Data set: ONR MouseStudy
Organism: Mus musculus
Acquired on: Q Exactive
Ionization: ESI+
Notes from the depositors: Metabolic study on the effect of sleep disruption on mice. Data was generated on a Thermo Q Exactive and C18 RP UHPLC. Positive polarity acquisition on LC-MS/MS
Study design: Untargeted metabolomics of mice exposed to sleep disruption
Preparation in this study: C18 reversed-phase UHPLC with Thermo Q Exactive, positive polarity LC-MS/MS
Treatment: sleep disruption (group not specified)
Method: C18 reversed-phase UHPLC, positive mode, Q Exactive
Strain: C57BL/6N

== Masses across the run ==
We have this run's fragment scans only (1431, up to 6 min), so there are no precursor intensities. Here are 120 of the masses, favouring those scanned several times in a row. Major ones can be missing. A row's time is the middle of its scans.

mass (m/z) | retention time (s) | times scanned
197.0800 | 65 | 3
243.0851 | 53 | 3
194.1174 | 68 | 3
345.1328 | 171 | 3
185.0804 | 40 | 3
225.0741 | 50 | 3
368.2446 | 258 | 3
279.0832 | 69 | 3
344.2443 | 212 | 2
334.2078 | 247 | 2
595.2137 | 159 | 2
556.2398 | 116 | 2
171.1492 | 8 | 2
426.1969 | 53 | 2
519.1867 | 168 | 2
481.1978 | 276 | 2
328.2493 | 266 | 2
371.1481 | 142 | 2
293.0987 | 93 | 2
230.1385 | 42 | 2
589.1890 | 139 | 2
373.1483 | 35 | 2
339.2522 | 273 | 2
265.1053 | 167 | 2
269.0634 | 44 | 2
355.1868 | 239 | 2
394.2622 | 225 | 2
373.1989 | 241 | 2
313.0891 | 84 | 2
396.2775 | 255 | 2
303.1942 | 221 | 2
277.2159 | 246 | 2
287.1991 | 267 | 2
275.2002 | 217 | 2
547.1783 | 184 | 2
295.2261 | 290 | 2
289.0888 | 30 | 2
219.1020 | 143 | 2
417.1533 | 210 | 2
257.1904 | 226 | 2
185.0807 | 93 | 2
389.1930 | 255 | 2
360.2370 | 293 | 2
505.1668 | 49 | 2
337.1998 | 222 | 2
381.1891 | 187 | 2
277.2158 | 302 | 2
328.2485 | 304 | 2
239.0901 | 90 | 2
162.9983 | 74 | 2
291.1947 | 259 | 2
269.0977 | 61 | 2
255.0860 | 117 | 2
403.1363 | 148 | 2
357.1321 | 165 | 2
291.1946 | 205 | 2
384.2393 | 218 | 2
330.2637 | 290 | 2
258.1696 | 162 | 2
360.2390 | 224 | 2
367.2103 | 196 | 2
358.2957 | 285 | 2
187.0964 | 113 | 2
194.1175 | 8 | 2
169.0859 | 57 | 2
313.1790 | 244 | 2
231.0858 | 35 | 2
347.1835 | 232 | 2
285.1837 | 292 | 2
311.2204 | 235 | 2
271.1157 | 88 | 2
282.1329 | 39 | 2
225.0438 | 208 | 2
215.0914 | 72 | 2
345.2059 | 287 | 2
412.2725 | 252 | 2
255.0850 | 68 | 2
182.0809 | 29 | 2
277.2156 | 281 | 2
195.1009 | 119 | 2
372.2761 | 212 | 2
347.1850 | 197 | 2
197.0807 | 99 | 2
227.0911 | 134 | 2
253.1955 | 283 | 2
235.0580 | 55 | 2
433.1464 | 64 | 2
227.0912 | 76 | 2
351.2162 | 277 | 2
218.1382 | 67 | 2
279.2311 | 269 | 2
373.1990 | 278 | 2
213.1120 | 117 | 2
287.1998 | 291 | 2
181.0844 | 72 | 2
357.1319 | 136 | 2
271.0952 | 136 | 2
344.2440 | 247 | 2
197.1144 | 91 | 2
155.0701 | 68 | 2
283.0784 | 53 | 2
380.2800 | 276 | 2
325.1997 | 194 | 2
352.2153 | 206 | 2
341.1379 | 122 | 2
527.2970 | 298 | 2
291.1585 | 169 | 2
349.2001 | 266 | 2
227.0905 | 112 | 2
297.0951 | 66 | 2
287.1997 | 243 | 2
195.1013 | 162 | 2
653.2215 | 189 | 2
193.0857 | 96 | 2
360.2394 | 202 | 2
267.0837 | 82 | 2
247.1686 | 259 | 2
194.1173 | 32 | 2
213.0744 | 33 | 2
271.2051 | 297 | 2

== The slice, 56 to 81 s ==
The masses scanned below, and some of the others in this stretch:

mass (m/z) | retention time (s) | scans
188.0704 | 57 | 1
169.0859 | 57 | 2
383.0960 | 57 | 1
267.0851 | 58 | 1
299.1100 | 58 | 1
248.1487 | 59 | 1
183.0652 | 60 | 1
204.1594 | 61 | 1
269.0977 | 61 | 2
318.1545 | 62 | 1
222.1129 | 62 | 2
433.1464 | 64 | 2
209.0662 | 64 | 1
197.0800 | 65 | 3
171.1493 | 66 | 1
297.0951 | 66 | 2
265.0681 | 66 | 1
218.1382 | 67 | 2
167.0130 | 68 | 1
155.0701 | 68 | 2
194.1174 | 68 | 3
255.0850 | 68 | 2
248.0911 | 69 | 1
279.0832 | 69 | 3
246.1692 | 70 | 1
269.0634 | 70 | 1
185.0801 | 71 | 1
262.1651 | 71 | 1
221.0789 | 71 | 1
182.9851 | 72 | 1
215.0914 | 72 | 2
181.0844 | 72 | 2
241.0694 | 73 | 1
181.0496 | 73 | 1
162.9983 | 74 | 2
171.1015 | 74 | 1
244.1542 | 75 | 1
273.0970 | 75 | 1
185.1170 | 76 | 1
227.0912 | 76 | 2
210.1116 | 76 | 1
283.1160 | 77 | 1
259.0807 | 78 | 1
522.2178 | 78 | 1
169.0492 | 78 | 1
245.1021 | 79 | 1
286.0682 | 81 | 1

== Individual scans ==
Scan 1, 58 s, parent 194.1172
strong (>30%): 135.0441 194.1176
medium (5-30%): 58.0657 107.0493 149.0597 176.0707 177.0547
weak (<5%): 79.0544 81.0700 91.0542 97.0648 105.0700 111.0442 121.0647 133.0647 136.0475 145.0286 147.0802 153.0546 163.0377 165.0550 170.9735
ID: C11H16NO2+; most likely C11H15NO2 as [M+H]+. No structure assigned.
Fragment ions: 58.0657 C3H8N+ (loss of C8H8O2); 79.0544 C6H7+ (loss of C5H9NO2); 81.0700 C6H9+ (loss of C5H7NO2); 91.0542 C7H7+ (loss of C4H9NO2); 97.0648 C6H9O+ (loss of C5H7NO); 105.0700 C8H9+ (loss of C3H7NO2); 107.0493 C7H7O+ (loss of C4H9NO); 111.0442 C6H7O2+ (loss of C5H9N); 121.0647 C8H9O+ (loss of C3H7NO); 133.0647 C9H9O+ (loss of C2H7NO); 135.0441 C8H7O2+ (loss of C3H9N); 147.0802 C10H11O+ (loss of CH5NO); 149.0597 C9H9O2+ (loss of C2H7N); 194.1176 precursor

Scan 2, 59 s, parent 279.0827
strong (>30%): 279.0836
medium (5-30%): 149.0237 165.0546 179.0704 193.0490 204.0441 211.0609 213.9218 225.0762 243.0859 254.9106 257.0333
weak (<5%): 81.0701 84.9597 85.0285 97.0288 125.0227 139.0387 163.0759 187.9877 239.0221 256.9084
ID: Small ions: 97.0288 C5H5O2+, 85.0285 C4H5O2+, 81.0701 C6H9+. No confident formula. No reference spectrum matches.

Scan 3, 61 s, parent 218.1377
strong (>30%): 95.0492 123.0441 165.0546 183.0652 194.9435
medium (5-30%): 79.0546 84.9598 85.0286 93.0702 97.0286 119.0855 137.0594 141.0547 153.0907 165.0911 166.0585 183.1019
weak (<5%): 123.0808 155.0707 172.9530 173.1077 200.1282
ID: C10H20NO4+; most likely C10H16O4 as [M+NH4]+. No structure assigned. Much of the strong signal is not assigned to this ion.

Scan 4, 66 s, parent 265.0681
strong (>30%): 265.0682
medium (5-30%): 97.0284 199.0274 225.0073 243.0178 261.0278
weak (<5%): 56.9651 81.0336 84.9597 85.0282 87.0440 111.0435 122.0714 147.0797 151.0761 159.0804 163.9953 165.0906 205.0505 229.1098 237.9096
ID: The ion is C11H14NaO6+. Another ion of the same compound would help confirm this.

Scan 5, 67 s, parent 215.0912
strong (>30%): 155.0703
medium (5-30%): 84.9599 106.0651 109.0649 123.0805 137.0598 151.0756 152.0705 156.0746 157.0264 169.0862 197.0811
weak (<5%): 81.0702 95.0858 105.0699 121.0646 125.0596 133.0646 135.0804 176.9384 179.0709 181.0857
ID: C10H15O5+; most likely C10H14O5 as [M+H]+. No structure assigned.
Fragment ions: 81.0702 C6H9+ (loss of C4H6O5); 109.0649 C7H9O+ (loss of C3H6O4); 121.0646 C8H9O+ (loss of C2H6O4); 123.0805 C8H11O+ (loss of C2H4O4); 137.0598 C8H9O2+ (loss of C2H6O3); 151.0756 C9H11O2+ (loss of CH2O2 + H2O); 155.0703 C8H11O3+ (loss of C2H4O2); 169.0862 C9H13O3+ (loss of CH2O2); 179.0709 C10H11O3+ (loss of 2 H2O); 197.0811 C10H13O4+ (loss of H2O)

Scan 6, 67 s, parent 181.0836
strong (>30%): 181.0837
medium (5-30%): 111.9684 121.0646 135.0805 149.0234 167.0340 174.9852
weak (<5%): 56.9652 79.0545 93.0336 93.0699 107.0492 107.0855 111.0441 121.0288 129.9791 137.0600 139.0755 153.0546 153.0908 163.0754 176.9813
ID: Ion formula probably C8H14NaO3+. This scan alone may not settle the call.

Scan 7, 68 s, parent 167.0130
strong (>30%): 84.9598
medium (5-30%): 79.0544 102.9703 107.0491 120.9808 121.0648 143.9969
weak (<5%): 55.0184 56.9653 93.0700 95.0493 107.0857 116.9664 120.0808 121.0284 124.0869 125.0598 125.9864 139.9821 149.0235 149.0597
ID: Reads as inorganic or metal-containing ion.

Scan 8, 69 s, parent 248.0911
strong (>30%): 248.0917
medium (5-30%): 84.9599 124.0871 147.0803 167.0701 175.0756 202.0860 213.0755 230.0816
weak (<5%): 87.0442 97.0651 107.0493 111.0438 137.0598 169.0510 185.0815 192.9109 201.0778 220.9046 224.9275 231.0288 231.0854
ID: Ion formula probably C13H14NO4+.
Candidates for C13H13NO4 [M+H]+, with the chance of each: O=C1OC2(CCC(C(=O)O)CC2)c2cnccc21: 0.09; 1-ethyl-6-methoxy-4-oxo-3-quinolinecarboxylic acid, CCn1cc(C(=O)O)c(=O)c2cc(OC)ccc21: 0.04; O=C1C=C2C=CC3CC2(O1)C1(O)C2OC2CCN31: 0.03; something else: 0.84
Fragment ions: 87.0442 C4H7O2+ (loss of C9H7NO2); 97.0651 C6H9O+ (loss of C7H5NO3); 107.0493 C7H7O+ (loss of C6H7NO3); 111.0438 C6H7O2+ (loss of C7H7NO2); 137.0598 C8H9O2+ (loss of C5H5NO2); 147.0803 C10H11O+ (loss of C3H3NO3); 167.0701 C9H11O3+ (loss of C4H3NO); 175.0756 C11H11O2+ (loss of C2H3NO2); 201.0778 C12H11NO2+•; 202.0860 C12H12NO2+ (loss of CH2O2); 230.0816 C13H12NO3+ (loss of H2O); 248.0917 precursor

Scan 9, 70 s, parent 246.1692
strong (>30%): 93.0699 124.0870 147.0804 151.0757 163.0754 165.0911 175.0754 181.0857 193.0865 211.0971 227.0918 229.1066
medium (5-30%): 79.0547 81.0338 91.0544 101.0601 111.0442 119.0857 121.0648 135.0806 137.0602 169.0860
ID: C12H24NO4+; most likely C12H20O4 as [M+NH4]+. No structure assigned.

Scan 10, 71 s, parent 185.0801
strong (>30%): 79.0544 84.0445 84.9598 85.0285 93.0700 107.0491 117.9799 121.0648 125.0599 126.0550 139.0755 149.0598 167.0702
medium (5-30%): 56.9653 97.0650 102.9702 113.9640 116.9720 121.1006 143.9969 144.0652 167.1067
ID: C9H13O4+; most likely C9H12O4 as [M+H]+. No structure assigned.

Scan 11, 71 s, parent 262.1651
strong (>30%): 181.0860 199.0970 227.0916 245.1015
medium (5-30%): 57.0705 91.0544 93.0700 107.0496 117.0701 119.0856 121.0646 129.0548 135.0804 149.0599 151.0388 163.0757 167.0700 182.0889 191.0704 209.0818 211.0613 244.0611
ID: Ion formula probably C12H24NO5+. This spectrum alone may not be enough to confirm it.
Fragment ions: 57.0705 C4H9+; 91.0544 C7H7+; 93.0700 C7H9+; 107.0496 C7H7O+; 117.0701 C9H9+; 119.0856 C9H11+; 121.0646 C8H9O+; 129.0548 C6H9O3+ (loss of C6H15NO2); 135.0804 C9H11O+; 149.0599 C9H9O2+; 163.0757 C10H11O2+; 167.0700 C9H11O3+; 181.0860 C10H13O3+; 199.0970 C10H15O4+

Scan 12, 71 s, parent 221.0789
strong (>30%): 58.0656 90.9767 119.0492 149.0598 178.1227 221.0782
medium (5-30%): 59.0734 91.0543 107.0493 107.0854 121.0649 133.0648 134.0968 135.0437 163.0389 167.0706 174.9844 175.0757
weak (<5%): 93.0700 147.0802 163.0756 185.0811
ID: Ion formula probably C10H14NaO4+. This spectrum alone may not be enough to confirm it.

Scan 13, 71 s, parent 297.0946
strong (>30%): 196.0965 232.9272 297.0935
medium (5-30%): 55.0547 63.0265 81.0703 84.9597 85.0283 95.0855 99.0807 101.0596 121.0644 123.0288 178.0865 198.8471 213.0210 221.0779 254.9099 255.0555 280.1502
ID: Small ions: 99.0807 C6H11O+, 95.0855 C7H11+, 85.0283 C4H5O2+, 81.0703 C6H9+, 55.0547 C4H7+. No confident formula. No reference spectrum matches.

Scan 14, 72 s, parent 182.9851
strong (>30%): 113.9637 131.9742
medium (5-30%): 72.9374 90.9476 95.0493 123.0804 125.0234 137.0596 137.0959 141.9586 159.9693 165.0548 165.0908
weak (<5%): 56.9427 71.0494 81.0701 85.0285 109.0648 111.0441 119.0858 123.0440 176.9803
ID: Probably not a sample metabolite as such: iron adduct ion, FeC5H7N2O2+. This scan alone may not settle the call.

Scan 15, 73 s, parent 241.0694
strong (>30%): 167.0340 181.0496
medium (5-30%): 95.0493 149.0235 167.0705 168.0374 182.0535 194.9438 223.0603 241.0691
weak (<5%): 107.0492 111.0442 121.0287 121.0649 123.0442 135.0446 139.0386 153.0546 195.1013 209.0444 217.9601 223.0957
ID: Level 3: related to the [M+H]+ ion of a known compound, COCC(=O)c1c(O)cc(O)cc1O, with +C2H2O (+42.0106 Da). Likely C11H12O6, observed as [M+H]+. Treat the relationship as a lead only.
Fragment ions: 107.0492 C7H7O+ (loss of C4H6O5); 111.0442 C6H7O2+ (loss of C5H6O4); 121.0287 C7H5O2+ (loss of C4H8O4); 121.0649 C8H9O+ (loss of C3H4O5); 123.0442 C7H7O2+ (loss of C4H6O4); 135.0446 C8H7O2+ (loss of C3H6O4); 139.0386 C7H7O3+ (loss of C4H6O3); 149.0235 C8H5O3+ (loss of C3H8O3); 153.0546 C8H9O3+ (loss of C3H4O3); 167.0340 C8H7O4+ (loss of C3H6O2); 167.0705 C9H11O3+ (loss of C2H2O3); 181.0496 C9H9O4+ (loss of C2H4O2); 209.0444 C10H9O5+ (loss of CH4O); 223.0603 C11H11O5+ (loss of H2O); 241.0691 precursor

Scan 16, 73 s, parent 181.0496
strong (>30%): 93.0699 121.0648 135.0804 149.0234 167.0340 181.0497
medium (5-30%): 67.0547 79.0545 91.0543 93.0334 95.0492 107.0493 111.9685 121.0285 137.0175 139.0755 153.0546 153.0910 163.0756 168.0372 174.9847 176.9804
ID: The ion is C9H9O4+.
Fragment ions: 67.0547 C5H7+ (loss of C4H2O4); 79.0545 C6H7+ (loss of C3H2O4); 91.0543 C7H7+ (loss of C2H2O4); 93.0334 C6H5O+ (loss of C3H4O3); 93.0699 C7H9+ (loss of C2O4); 95.0492 C6H7O+ (loss of C3H2O3); 107.0493 C7H7O+ (loss of C2H2O3); 121.0285 C7H5O2+ (loss of C2H4O2); 149.0234 C8H5O3+ (loss of CH4O); 153.0546 C8H9O3+ (loss of CO); 167.0340 C8H7O4+ (loss of CH2); 181.0497 precursor

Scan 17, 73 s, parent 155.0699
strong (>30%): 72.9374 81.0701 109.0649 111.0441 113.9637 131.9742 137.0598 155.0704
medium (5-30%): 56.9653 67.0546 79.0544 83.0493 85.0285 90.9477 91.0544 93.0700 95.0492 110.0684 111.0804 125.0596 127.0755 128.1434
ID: The ion is C8H11O3+.
Fragment ions: 67.0546 C5H7+ (loss of C3H4O3); 79.0544 C6H7+ (loss of C2H4O3); 81.0701 C6H9+ (loss of C2H2O3); 83.0493 C5H7O+ (loss of C3H4O2); 85.0285 C4H5O2+ (loss of C4H6O); 91.0544 C7H7+ (loss of CH2O2 + H2O); 93.0700 C7H9+ (loss of CH2O3); 95.0492 C6H7O+ (loss of C2H4O2); 109.0649 C7H9O+ (loss of CH2O2); 111.0441 C6H7O2+ (loss of C2H4O); 111.0804 C7H11O+ (loss of CO2); 125.0596 C7H9O2+ (loss of CH2O); 127.0755 C7H11O2+ (loss of CO); 137.0598 C8H9O2+ (loss of H2O); 155.0704 precursor

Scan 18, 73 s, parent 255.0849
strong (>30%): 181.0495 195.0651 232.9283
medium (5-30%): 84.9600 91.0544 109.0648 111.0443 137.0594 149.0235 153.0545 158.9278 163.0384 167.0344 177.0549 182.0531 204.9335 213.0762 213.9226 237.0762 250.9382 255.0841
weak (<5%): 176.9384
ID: C12H15O6+; most likely C12H14O6 as [M+H]+. No structure assigned.
Fragment ions: 91.0544 C7H7+ (loss of C5H8O6); 109.0648 C7H9O+ (loss of C5H6O5); 111.0443 C6H7O2+ (loss of C6H8O4); 137.0594 C8H9O2+ (loss of C4H6O4); 149.0235 C8H5O3+ (loss of C4H10O3); 153.0545 C8H9O3+ (loss of C4H6O3); 163.0384 C9H7O3+ (loss of C3H8O3); 167.0344 C8H7O4+ (loss of C4H8O2); 177.0549 C10H9O3+ (loss of C2H6O3); 181.0495 C9H9O4+ (loss of C3H6O2); 195.0651 C10H11O4+ (loss of C2H4O2); 213.0762 C10H13O5+ (loss of C2H2O); 237.0762 C12H13O5+ (loss of H2O); 255.0841 precursor

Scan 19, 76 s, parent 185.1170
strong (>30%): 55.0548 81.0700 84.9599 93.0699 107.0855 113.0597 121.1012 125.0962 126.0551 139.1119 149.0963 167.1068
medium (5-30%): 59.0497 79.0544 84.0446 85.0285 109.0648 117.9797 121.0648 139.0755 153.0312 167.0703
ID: The ion is C10H17O3+.
Fragment ions: 55.0548 C4H7+ (loss of C6H10O3); 59.0497 C3H7O+ (loss of C7H10O2); 79.0544 C6H7+ (loss of C4H10O3); 81.0700 C6H9+ (loss of C4H8O3); 85.0285 C4H5O2+ (loss of C6H12O); 93.0699 C7H9+ (loss of C3H8O3); 107.0855 C8H11+ (loss of C2H6O3); 109.0648 C7H9O+ (loss of C3H8O2); 113.0597 C6H9O2+ (loss of C4H8O); 121.0648 C8H9O+; 121.1012 C9H13+ (loss of CH2O2 + H2O); 125.0962 C8H13O+ (loss of C2H4O2); 139.0755 C8H11O2+ (loss of C2H6O); 139.1119 C9H15O+ (loss of CH2O2); 149.0963 C10H13O+ (loss of 2 H2O); 167.1068 C10H15O2+ (loss of H2O)

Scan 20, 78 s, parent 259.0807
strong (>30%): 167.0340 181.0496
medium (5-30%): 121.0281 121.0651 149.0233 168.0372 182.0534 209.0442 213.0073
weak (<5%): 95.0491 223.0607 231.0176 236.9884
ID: C11H15O7+; most likely C11H14O7 as [M+H]+. No structure assigned.
Fragment ions: 121.0281 C7H5O2+ (loss of C4H10O5); 121.0651 C8H9O+ (loss of C3H6O6); 149.0233 C8H5O3+; 167.0340 C8H7O4+ (loss of C3H8O3); 181.0496 C9H9O4+ (loss of C2H6O3); 209.0442 C10H9O5+; 223.0607 C11H11O5+ (loss of 2 H2O)

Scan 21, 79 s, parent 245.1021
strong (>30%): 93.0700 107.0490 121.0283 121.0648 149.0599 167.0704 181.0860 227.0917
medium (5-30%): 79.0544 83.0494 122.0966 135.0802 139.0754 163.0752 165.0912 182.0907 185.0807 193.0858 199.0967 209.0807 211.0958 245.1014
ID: C11H17O6+; most likely C11H16O6 as [M+H]+. No structure assigned.
Fragment ions: 79.0544 C6H7+ (loss of C5H10O6); 83.0494 C5H7O+ (loss of C6H10O5); 93.0700 C7H9+ (loss of C4H8O6); 107.0490 C7H7O+ (loss of C4H10O5); 121.0283 C7H5O2+; 121.0648 C8H9O+ (loss of C3H8O5); 135.0802 C9H11O+ (loss of C2H6O5); 139.0754 C8H11O2+ (loss of C3H6O4); 149.0599 C9H9O2+; 163.0752 C10H11O2+; 165.0912 C10H13O2+ (loss of CH4O4); 167.0704 C9H11O3+ (loss of C2H6O3); 181.0860 C10H13O3+ (loss of CH2O2 + H2O); 185.0807 C9H13O4+ (loss of C2H4O2); 199.0967 C10H15O4+ (loss of CH2O2); 209.0807 C11H13O4+ (loss of 2 H2O); 227.0917 C11H15O5+ (loss of H2O); 245.1014 precursor

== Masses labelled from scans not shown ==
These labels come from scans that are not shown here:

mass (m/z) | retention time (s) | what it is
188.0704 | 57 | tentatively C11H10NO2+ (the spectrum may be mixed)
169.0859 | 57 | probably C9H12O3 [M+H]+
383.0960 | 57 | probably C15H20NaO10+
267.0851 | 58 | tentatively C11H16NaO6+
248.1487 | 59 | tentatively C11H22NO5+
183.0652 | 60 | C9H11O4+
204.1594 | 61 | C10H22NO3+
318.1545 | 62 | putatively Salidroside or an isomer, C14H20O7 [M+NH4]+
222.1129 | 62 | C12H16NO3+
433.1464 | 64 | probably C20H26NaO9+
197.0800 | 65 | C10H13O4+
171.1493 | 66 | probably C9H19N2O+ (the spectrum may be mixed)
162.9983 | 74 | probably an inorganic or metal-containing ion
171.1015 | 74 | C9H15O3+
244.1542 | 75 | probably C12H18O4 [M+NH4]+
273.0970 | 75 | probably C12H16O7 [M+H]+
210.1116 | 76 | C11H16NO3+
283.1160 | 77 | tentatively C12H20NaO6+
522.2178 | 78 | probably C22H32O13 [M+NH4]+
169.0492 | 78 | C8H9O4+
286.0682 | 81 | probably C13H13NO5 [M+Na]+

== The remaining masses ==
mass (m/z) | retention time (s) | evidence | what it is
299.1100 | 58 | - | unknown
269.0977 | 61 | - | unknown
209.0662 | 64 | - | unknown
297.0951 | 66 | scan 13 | unknown
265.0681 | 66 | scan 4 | probably C11H14NaO6+
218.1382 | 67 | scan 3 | probably C10H16O4 [M+NH4]+ (the spectrum may be mixed)
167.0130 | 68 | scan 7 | probably an inorganic or metal-containing ion
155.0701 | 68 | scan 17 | C8H11O3+
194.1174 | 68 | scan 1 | probably C11H15NO2 [M+H]+
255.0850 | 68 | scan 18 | probably C12H14O6 [M+H]+
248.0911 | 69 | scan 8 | tentatively C13H14NO4+
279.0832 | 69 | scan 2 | unknown
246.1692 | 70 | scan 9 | probably C12H20O4 [M+NH4]+
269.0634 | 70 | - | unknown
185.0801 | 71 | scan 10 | probably C9H12O4 [M+H]+
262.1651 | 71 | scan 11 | tentatively C12H24NO5+
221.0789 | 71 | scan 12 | tentatively C10H14NaO4+
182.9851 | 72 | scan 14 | probably an iron adduct ion
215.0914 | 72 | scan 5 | probably C10H14O5 [M+H]+
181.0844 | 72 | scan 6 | tentatively C8H14NaO3+
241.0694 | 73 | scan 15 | probably C11H12O6 [M+H]+
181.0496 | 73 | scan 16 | C9H9O4+
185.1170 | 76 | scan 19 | C10H17O3+
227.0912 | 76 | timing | probably [M+H-H2O]+ of the molecule that gives 245.1021 (C11H16O6)
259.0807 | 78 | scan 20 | probably C11H14O7 [M+H]+
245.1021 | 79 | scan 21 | probably C11H16O6 [M+H]+

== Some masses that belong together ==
- At 79 s, 2 masses probably come from one molecule, C11H16O6: 245.1021 [M+H]+ and 227.0912 [M+H-H2O]+.